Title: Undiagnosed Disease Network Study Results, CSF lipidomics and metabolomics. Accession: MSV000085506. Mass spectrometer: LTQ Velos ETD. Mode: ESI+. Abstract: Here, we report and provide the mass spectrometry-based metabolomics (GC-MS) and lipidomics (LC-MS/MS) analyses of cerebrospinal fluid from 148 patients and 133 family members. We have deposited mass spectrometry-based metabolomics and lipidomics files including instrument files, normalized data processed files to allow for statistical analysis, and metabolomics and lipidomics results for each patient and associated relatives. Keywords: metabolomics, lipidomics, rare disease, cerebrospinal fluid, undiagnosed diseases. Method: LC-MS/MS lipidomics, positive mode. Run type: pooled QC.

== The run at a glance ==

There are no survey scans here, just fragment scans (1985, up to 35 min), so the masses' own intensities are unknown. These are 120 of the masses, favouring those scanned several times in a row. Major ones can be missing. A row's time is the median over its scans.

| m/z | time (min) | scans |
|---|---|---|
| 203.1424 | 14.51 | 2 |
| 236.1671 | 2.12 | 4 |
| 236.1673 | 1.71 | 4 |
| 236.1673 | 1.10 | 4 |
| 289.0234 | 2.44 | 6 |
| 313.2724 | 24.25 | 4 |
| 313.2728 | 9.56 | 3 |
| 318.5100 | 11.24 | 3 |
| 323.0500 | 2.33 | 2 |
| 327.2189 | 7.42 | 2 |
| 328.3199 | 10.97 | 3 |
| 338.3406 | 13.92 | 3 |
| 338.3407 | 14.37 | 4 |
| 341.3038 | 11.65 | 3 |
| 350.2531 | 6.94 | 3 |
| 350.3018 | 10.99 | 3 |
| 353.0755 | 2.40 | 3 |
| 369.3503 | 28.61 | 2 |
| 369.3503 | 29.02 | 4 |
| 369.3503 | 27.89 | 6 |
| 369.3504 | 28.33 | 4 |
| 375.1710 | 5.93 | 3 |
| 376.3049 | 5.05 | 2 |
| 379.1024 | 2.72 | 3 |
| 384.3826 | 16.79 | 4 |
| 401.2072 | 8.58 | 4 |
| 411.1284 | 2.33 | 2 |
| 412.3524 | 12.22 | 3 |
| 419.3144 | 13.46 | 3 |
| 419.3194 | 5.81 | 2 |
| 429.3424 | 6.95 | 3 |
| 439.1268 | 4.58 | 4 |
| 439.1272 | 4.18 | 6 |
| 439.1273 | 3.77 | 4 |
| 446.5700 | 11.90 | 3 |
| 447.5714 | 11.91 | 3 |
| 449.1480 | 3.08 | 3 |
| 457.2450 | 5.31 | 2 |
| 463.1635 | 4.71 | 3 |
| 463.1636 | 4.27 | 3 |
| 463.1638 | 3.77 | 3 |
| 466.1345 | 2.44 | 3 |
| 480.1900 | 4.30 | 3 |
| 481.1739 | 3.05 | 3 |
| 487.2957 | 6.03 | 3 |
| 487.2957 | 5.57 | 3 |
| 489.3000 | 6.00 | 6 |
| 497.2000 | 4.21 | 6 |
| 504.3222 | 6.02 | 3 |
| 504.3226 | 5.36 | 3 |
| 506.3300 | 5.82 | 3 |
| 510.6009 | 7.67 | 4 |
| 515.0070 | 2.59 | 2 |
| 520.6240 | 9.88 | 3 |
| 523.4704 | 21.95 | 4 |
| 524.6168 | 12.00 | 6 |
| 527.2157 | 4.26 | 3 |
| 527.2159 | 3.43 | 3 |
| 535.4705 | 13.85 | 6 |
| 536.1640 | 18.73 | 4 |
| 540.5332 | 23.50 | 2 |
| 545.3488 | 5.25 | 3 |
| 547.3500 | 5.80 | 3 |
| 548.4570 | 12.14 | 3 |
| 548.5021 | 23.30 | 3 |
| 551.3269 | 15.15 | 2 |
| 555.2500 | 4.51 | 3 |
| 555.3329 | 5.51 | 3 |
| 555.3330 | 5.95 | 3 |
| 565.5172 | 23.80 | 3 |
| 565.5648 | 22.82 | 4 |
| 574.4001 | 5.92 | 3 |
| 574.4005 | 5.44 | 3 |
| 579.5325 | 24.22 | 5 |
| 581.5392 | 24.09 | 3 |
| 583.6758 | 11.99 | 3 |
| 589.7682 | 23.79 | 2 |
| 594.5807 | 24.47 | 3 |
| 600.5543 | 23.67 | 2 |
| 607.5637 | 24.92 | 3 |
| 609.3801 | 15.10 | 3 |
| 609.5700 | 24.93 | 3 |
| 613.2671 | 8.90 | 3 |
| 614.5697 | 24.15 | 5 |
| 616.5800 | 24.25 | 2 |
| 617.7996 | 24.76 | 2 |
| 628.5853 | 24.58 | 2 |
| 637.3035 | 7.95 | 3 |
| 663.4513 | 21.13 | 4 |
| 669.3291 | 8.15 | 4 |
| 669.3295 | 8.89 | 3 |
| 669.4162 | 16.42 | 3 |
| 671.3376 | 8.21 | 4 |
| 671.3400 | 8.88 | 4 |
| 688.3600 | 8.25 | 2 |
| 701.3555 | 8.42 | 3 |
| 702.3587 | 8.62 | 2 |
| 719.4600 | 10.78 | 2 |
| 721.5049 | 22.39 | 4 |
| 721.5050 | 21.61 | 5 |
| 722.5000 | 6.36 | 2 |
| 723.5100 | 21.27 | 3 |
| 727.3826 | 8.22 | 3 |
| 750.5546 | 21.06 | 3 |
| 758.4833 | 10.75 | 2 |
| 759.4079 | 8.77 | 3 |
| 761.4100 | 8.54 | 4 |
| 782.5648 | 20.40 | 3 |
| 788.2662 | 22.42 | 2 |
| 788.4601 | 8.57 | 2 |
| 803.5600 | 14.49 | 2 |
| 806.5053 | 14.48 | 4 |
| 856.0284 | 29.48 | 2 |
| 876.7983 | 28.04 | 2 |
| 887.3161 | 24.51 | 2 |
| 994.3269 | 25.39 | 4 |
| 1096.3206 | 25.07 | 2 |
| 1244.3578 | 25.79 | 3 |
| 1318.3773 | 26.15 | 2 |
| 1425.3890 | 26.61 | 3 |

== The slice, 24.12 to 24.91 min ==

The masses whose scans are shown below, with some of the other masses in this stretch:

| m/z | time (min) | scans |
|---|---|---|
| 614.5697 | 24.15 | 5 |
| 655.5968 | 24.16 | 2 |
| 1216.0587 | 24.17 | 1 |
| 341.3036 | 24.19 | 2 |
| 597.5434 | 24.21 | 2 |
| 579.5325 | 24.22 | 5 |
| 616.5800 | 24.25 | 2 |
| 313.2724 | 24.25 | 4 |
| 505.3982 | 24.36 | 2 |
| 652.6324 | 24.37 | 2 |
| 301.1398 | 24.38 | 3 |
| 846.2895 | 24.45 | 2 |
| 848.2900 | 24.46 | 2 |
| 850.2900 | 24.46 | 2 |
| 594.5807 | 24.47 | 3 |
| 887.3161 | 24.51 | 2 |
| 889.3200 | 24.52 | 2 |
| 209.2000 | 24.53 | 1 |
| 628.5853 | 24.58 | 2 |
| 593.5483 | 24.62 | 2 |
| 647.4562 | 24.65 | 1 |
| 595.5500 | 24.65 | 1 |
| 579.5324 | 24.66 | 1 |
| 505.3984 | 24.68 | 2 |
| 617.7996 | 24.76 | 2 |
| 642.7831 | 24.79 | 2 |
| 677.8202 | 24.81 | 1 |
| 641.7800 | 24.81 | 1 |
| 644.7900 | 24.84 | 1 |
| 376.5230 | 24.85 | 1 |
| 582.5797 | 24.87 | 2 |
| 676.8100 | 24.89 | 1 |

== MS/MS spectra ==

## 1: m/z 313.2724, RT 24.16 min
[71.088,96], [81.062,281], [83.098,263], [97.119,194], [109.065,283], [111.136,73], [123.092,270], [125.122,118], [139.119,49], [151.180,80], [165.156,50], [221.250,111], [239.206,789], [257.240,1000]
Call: Tentative composition C19H37O3+. This scan alone may not settle the call. Some main peaks are unassigned, so the spectrum may be mixed.

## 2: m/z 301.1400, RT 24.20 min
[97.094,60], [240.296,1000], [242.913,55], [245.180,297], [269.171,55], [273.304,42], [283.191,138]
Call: Tentative composition C16H22NaO4+. This scan alone may not settle the call.

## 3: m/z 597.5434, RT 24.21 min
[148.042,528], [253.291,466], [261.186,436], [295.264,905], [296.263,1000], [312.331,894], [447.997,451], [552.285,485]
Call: Tentative composition C37H73O5+. This ion alone may not settle the call.

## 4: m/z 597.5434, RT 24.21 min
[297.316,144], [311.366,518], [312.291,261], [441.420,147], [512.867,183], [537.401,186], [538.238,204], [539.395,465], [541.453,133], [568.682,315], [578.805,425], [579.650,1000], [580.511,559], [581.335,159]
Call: Tentative composition C37H73O5+. This ion alone may not settle the call.

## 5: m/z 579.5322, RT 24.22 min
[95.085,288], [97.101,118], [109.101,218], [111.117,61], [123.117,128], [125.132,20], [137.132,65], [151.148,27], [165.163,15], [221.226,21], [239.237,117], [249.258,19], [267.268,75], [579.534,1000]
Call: Tentative composition C37H71O4+.
Assigned peaks:
  95.085 = C7H11+
  97.101 = C7H13+
  109.101 = C8H13+
  111.117 = C8H15+
  123.117 = C9H15+
  125.132 = C9H17+
  137.132 = C10H17+
  151.148 = C11H19+
  165.163 = C12H21+
  221.226 = C16H29+
  239.237 = C16H31O+
  249.258 = C18H33+
  267.268 = C18H35O+
  579.534 = precursor

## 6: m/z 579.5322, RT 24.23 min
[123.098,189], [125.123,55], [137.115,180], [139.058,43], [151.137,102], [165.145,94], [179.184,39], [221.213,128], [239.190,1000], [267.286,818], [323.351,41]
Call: The ion is C37H71O4+. This scan alone may not settle the call.

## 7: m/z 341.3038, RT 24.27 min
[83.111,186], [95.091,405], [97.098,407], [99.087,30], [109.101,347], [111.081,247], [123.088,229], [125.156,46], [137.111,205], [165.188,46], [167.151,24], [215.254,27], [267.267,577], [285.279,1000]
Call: Tentative composition C21H41O3+. (p = 0.73).
Assigned peaks:
  109.101 = C8H13+
  111.081 = C7H11O+
  267.267 = C18H35O+
  285.279 = C18H37O2+

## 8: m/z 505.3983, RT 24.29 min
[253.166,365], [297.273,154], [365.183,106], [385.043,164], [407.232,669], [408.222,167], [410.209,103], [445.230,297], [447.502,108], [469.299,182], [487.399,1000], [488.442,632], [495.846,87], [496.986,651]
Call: Tentative composition C30H53N2O4+. This scan alone may not settle the call. Some main peaks are unassigned, so the spectrum may be mixed.

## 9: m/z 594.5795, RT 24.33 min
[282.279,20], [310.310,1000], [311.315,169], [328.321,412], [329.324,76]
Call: Ion C38H76NO3+, likely [M+H]+ of C38H75NO3; structure open. (p = 0.99).
Assigned peaks:
  310.310 = C20H40NO+
  328.321 = C20H42NO2+
Possible structures for C38H75NO3 [M+H]+ (probability):
  0.18 2-(octadecanoylamino)ethyl octadecanoate, CCCCCCCCCCCCCCCCCC(=O)NCCOC(=O)CCCCCCCCCCCCCCCCC
  0.03 N-(2-hydroxyethyl)-N-octadecanoyloctadecanamide, CCCCCCCCCCCCCCCCCC(=O)N(CCO)C(=O)CCCCCCCCCCCCCCCCC
  0.79 something else

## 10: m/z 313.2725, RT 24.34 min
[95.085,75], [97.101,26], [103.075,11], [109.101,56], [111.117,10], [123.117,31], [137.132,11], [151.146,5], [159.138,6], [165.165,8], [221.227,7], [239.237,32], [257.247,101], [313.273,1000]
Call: Tentative composition C19H37O3+. This scan alone may not settle the call. (p = 0.59).
Assigned peaks:
  95.085 = C7H11+
  97.101 = C7H13+
  103.075 = C5H11O2+
  109.101 = C8H13+
  111.117 = C8H15+
  123.117 = C9H15+
  137.132 = C10H17+
  159.138 = C9H19O2+
  165.165 = C12H21+
  221.227 = C16H29+
  239.237 = C16H31O+
  257.247 = C16H33O2+
  313.273 = precursor

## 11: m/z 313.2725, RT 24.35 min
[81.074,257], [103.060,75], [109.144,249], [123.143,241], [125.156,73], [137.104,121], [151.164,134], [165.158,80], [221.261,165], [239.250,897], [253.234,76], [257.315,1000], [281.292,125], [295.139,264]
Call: Tentative composition C19H37O3+. This scan alone may not settle the call. Some main peaks are unassigned, so the spectrum may be mixed.

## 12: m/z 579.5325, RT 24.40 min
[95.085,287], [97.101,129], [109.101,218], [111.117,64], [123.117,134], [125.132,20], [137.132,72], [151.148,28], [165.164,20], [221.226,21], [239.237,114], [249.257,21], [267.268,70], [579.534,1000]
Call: Tentative composition C37H71O4+.
Assigned peaks:
  95.085 = C7H11+
  97.101 = C7H13+
  109.101 = C8H13+
  111.117 = C8H15+
  123.117 = C9H15+
  125.132 = C9H17+
  137.132 = C10H17+
  151.148 = C11H19+
  165.164 = C12H21+
  221.226 = C16H29+
  239.237 = C16H31O+
  249.257 = C18H33+
  267.268 = C18H35O+
  579.534 = precursor

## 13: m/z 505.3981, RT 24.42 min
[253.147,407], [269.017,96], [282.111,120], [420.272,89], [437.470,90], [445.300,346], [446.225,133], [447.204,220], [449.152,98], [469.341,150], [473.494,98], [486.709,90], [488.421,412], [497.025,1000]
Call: Tentative composition C30H53N2O4+. This scan alone may not settle the call.

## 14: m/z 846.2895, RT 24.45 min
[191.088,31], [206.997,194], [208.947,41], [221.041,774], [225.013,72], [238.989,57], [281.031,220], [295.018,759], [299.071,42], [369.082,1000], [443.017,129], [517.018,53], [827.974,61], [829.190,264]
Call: Reads as siloxane background ion. This scan alone may not settle the call. (p = 0.93)

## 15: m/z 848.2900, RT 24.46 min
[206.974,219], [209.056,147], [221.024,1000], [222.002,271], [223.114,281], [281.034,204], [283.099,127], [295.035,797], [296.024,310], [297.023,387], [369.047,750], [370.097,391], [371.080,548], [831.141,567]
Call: Reads as siloxane background ion. This scan alone may not settle the call. (p = 0.93)

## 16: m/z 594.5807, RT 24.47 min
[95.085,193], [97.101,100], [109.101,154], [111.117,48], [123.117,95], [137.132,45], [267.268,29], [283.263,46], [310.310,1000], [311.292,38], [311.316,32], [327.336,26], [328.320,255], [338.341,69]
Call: Ion C38H76NO3+, likely [M+H]+ of C38H75NO3; structure open. (p = 0.93). Likely class: Fatty Acyls.
Assigned peaks:
  95.085 = C7H11+
  97.101 = C7H13+
  109.101 = C8H13+
  111.117 = C8H15+
  123.117 = C9H15+
  137.132 = C10H17+
  283.263 = C18H35O2+
  310.310 = C20H40NO+
  328.320 = C20H42NO2+
  338.341 = C22H44NO+
Possible structures for C38H75NO3 [M+H]+ (probability):
  0.18 2-(octadecanoylamino)ethyl octadecanoate, CCCCCCCCCCCCCCCCCC(=O)NCCOC(=O)CCCCCCCCCCCCCCCCC
  0.03 N-(2-hydroxyethyl)-N-octadecanoyloctadecanamide, CCCCCCCCCCCCCCCCCC(=O)N(CCO)C(=O)CCCCCCCCCCCCCCCCC
  0.79 something else

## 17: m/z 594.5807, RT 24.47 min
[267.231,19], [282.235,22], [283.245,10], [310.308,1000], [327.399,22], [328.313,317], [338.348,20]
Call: Tentative composition C38H76NO3+. This scan alone may not settle the call. (p = 0.72).
Assigned peaks:
  310.308 = C20H40NO+
Possible structures for C38H75NO3 [M+H]+ (probability):
  0.18 2-(octadecanoylamino)ethyl octadecanoate, CCCCCCCCCCCCCCCCCC(=O)NCCOC(=O)CCCCCCCCCCCCCCCCC
  0.82 something else

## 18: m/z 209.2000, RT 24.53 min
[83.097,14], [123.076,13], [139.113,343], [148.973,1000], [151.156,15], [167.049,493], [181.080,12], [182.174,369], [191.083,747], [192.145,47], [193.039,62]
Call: Tentative composition C13H25N2+. This scan alone may not settle the call. Some main peaks are unassigned, so the spectrum may be mixed.

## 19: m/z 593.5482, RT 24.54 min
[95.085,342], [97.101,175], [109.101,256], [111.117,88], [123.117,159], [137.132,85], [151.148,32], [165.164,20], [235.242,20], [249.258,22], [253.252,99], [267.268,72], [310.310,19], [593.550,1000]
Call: Tentative composition C38H73O4+.
Assigned peaks:
  95.085 = C7H11+
  97.101 = C7H13+
  109.101 = C8H13+
  111.117 = C8H15+
  123.117 = C9H15+
  137.132 = C10H17+
  151.148 = C11H19+
  165.164 = C12H21+
  235.242 = C17H31+
  249.258 = C18H33+
  253.252 = C17H33O+
  267.268 = C18H35O+
  593.550 = precursor

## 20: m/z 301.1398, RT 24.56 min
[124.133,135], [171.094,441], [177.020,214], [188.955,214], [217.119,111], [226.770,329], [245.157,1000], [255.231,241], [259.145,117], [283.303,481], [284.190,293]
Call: Tentative composition C16H22NaO4+. This scan alone may not settle the call.

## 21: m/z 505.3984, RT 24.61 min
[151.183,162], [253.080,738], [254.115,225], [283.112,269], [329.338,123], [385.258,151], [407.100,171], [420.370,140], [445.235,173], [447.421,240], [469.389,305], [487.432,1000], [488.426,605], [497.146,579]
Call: Tentative composition C30H53N2O4+. This scan alone may not settle the call. Some main peaks are unassigned, so the spectrum may be mixed.

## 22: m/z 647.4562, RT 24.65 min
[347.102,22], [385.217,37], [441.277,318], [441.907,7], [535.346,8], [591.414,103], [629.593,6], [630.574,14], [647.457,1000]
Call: Tentative composition C42H64O3P+. This scan alone may not settle the call.

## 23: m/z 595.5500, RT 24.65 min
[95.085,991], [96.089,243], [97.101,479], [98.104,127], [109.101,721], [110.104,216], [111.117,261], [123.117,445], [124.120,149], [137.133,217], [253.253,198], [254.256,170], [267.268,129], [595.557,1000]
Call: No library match. No formula scored well. By mass alone: 137.133 C10H17+, 123.117 C9H15+, 111.117 C8H15+, 109.101 C8H13+, 97.101 C7H13+, 95.085 C7H11+.

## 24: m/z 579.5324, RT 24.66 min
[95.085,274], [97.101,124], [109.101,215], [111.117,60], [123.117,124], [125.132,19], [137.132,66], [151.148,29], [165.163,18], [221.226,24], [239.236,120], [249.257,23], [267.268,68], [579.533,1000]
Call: Tentative composition C37H71O4+.
Assigned peaks:
  95.085 = C7H11+
  97.101 = C7H13+
  109.101 = C8H13+
  111.117 = C8H15+
  123.117 = C9H15+
  125.132 = C9H17+
  137.132 = C10H17+
  151.148 = C11H19+
  165.163 = C12H21+
  221.226 = C16H29+
  239.236 = C16H31O+
  249.257 = C18H33+
  267.268 = C18H35O+
  579.533 = precursor

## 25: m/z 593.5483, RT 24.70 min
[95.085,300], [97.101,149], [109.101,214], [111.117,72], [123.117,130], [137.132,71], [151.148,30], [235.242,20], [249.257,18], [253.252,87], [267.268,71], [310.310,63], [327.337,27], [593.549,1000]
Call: Tentative composition C38H73O4+.
Assigned peaks:
  95.085 = C7H11+
  97.101 = C7H13+
  109.101 = C8H13+
  111.117 = C8H15+
  123.117 = C9H15+
  137.132 = C10H17+
  151.148 = C11H19+
  235.242 = C17H31+
  249.257 = C18H33+
  253.252 = C17H33O+
  267.268 = C18H35O+
  593.549 = precursor

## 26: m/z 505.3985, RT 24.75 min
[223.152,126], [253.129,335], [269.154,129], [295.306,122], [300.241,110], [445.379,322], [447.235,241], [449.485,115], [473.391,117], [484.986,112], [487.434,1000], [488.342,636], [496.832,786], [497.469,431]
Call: Tentative composition C30H53N2O4+. This scan alone may not settle the call.

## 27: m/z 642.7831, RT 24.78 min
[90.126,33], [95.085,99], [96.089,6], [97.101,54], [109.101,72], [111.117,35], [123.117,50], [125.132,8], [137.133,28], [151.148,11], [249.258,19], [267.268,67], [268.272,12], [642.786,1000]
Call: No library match. No formula scored well. By mass alone: 151.148 C11H19+, 137.133 C10H17+, 125.132 C9H17+, 123.117 C9H15+, 111.117 C8H15+, 109.101 C8H13+, 97.101 C7H13+, 95.085 C7H11+.

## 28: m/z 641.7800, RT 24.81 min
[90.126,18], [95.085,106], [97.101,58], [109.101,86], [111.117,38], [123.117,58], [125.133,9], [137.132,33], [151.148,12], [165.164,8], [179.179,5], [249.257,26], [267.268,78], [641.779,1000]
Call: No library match. No formula scored well. By mass alone: 165.164 C12H21+, 151.148 C11H19+, 137.132 C10H17+, 125.133 C9H17+, 123.117 C9H15+, 111.117 C8H15+, 109.101 C8H13+, 97.101 C7H13+, 95.085 C7H11+.

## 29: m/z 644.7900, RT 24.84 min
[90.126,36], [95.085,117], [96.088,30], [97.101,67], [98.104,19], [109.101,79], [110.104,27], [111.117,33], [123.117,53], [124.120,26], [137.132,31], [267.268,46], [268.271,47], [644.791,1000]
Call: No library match. No formula scored well. By mass alone: 137.132 C10H17+, 123.117 C9H15+, 111.117 C8H15+, 109.101 C8H13+, 97.101 C7H13+, 95.085 C7H11+.

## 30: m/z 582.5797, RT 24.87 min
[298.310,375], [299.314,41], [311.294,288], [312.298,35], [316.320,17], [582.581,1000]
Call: The ion is C37H76NO3+. (p = 0.95).
Assigned peaks:
  298.310 = C19H40NO+
  311.294 = C20H39O2+
  316.320 = C19H42NO2+
  582.581 = precursor

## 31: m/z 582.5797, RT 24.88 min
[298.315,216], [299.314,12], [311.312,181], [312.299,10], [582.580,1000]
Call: The ion is C37H76NO3+. This scan alone may not settle the call.

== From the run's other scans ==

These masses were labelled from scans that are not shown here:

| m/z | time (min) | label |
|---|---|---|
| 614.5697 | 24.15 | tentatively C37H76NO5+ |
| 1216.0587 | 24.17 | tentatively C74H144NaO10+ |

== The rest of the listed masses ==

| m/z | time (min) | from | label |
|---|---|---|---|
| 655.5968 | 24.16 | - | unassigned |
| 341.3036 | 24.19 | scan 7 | tentatively C21H41O3+ |
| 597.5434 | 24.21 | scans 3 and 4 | tentatively C37H73O5+ |
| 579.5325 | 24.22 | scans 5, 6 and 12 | tentatively C37H71O4+ |
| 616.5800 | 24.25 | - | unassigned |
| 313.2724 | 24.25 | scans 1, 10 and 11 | tentatively C19H37O3+ (the spectrum may be mixed) |
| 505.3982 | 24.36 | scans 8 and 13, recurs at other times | tentatively C30H53N2O4+ (the spectrum may be mixed) (perhaps background, or a peak's tail) |
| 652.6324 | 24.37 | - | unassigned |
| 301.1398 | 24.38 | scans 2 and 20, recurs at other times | tentatively C16H22NaO4+ (perhaps background, or a peak's tail) |
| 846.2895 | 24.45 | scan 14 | probably a siloxane background ion |
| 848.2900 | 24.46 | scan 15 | probably a siloxane background ion |
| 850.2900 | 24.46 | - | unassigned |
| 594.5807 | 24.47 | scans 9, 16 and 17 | probably C38H75NO3 [M+H]+ |
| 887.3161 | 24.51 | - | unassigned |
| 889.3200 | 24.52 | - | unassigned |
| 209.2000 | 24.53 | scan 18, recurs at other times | tentatively C13H25N2+ (the spectrum may be mixed) (perhaps background, or a peak's tail) |
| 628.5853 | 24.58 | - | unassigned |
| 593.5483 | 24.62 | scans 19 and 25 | tentatively C38H73O4+ |
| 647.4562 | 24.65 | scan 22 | tentatively C42H64O3P+ |
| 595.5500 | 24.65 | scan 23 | unassigned |
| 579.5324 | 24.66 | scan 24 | tentatively C37H71O4+ |
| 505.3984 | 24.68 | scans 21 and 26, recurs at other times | tentatively C30H53N2O4+ (the spectrum may be mixed) (perhaps background, or a peak's tail) |
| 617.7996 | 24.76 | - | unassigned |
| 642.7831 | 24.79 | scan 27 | unassigned |
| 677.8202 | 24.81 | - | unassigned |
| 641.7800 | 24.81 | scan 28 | unassigned |
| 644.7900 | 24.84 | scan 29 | unassigned |
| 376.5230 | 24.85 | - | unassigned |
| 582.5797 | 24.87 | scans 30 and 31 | C37H76NO3+ |
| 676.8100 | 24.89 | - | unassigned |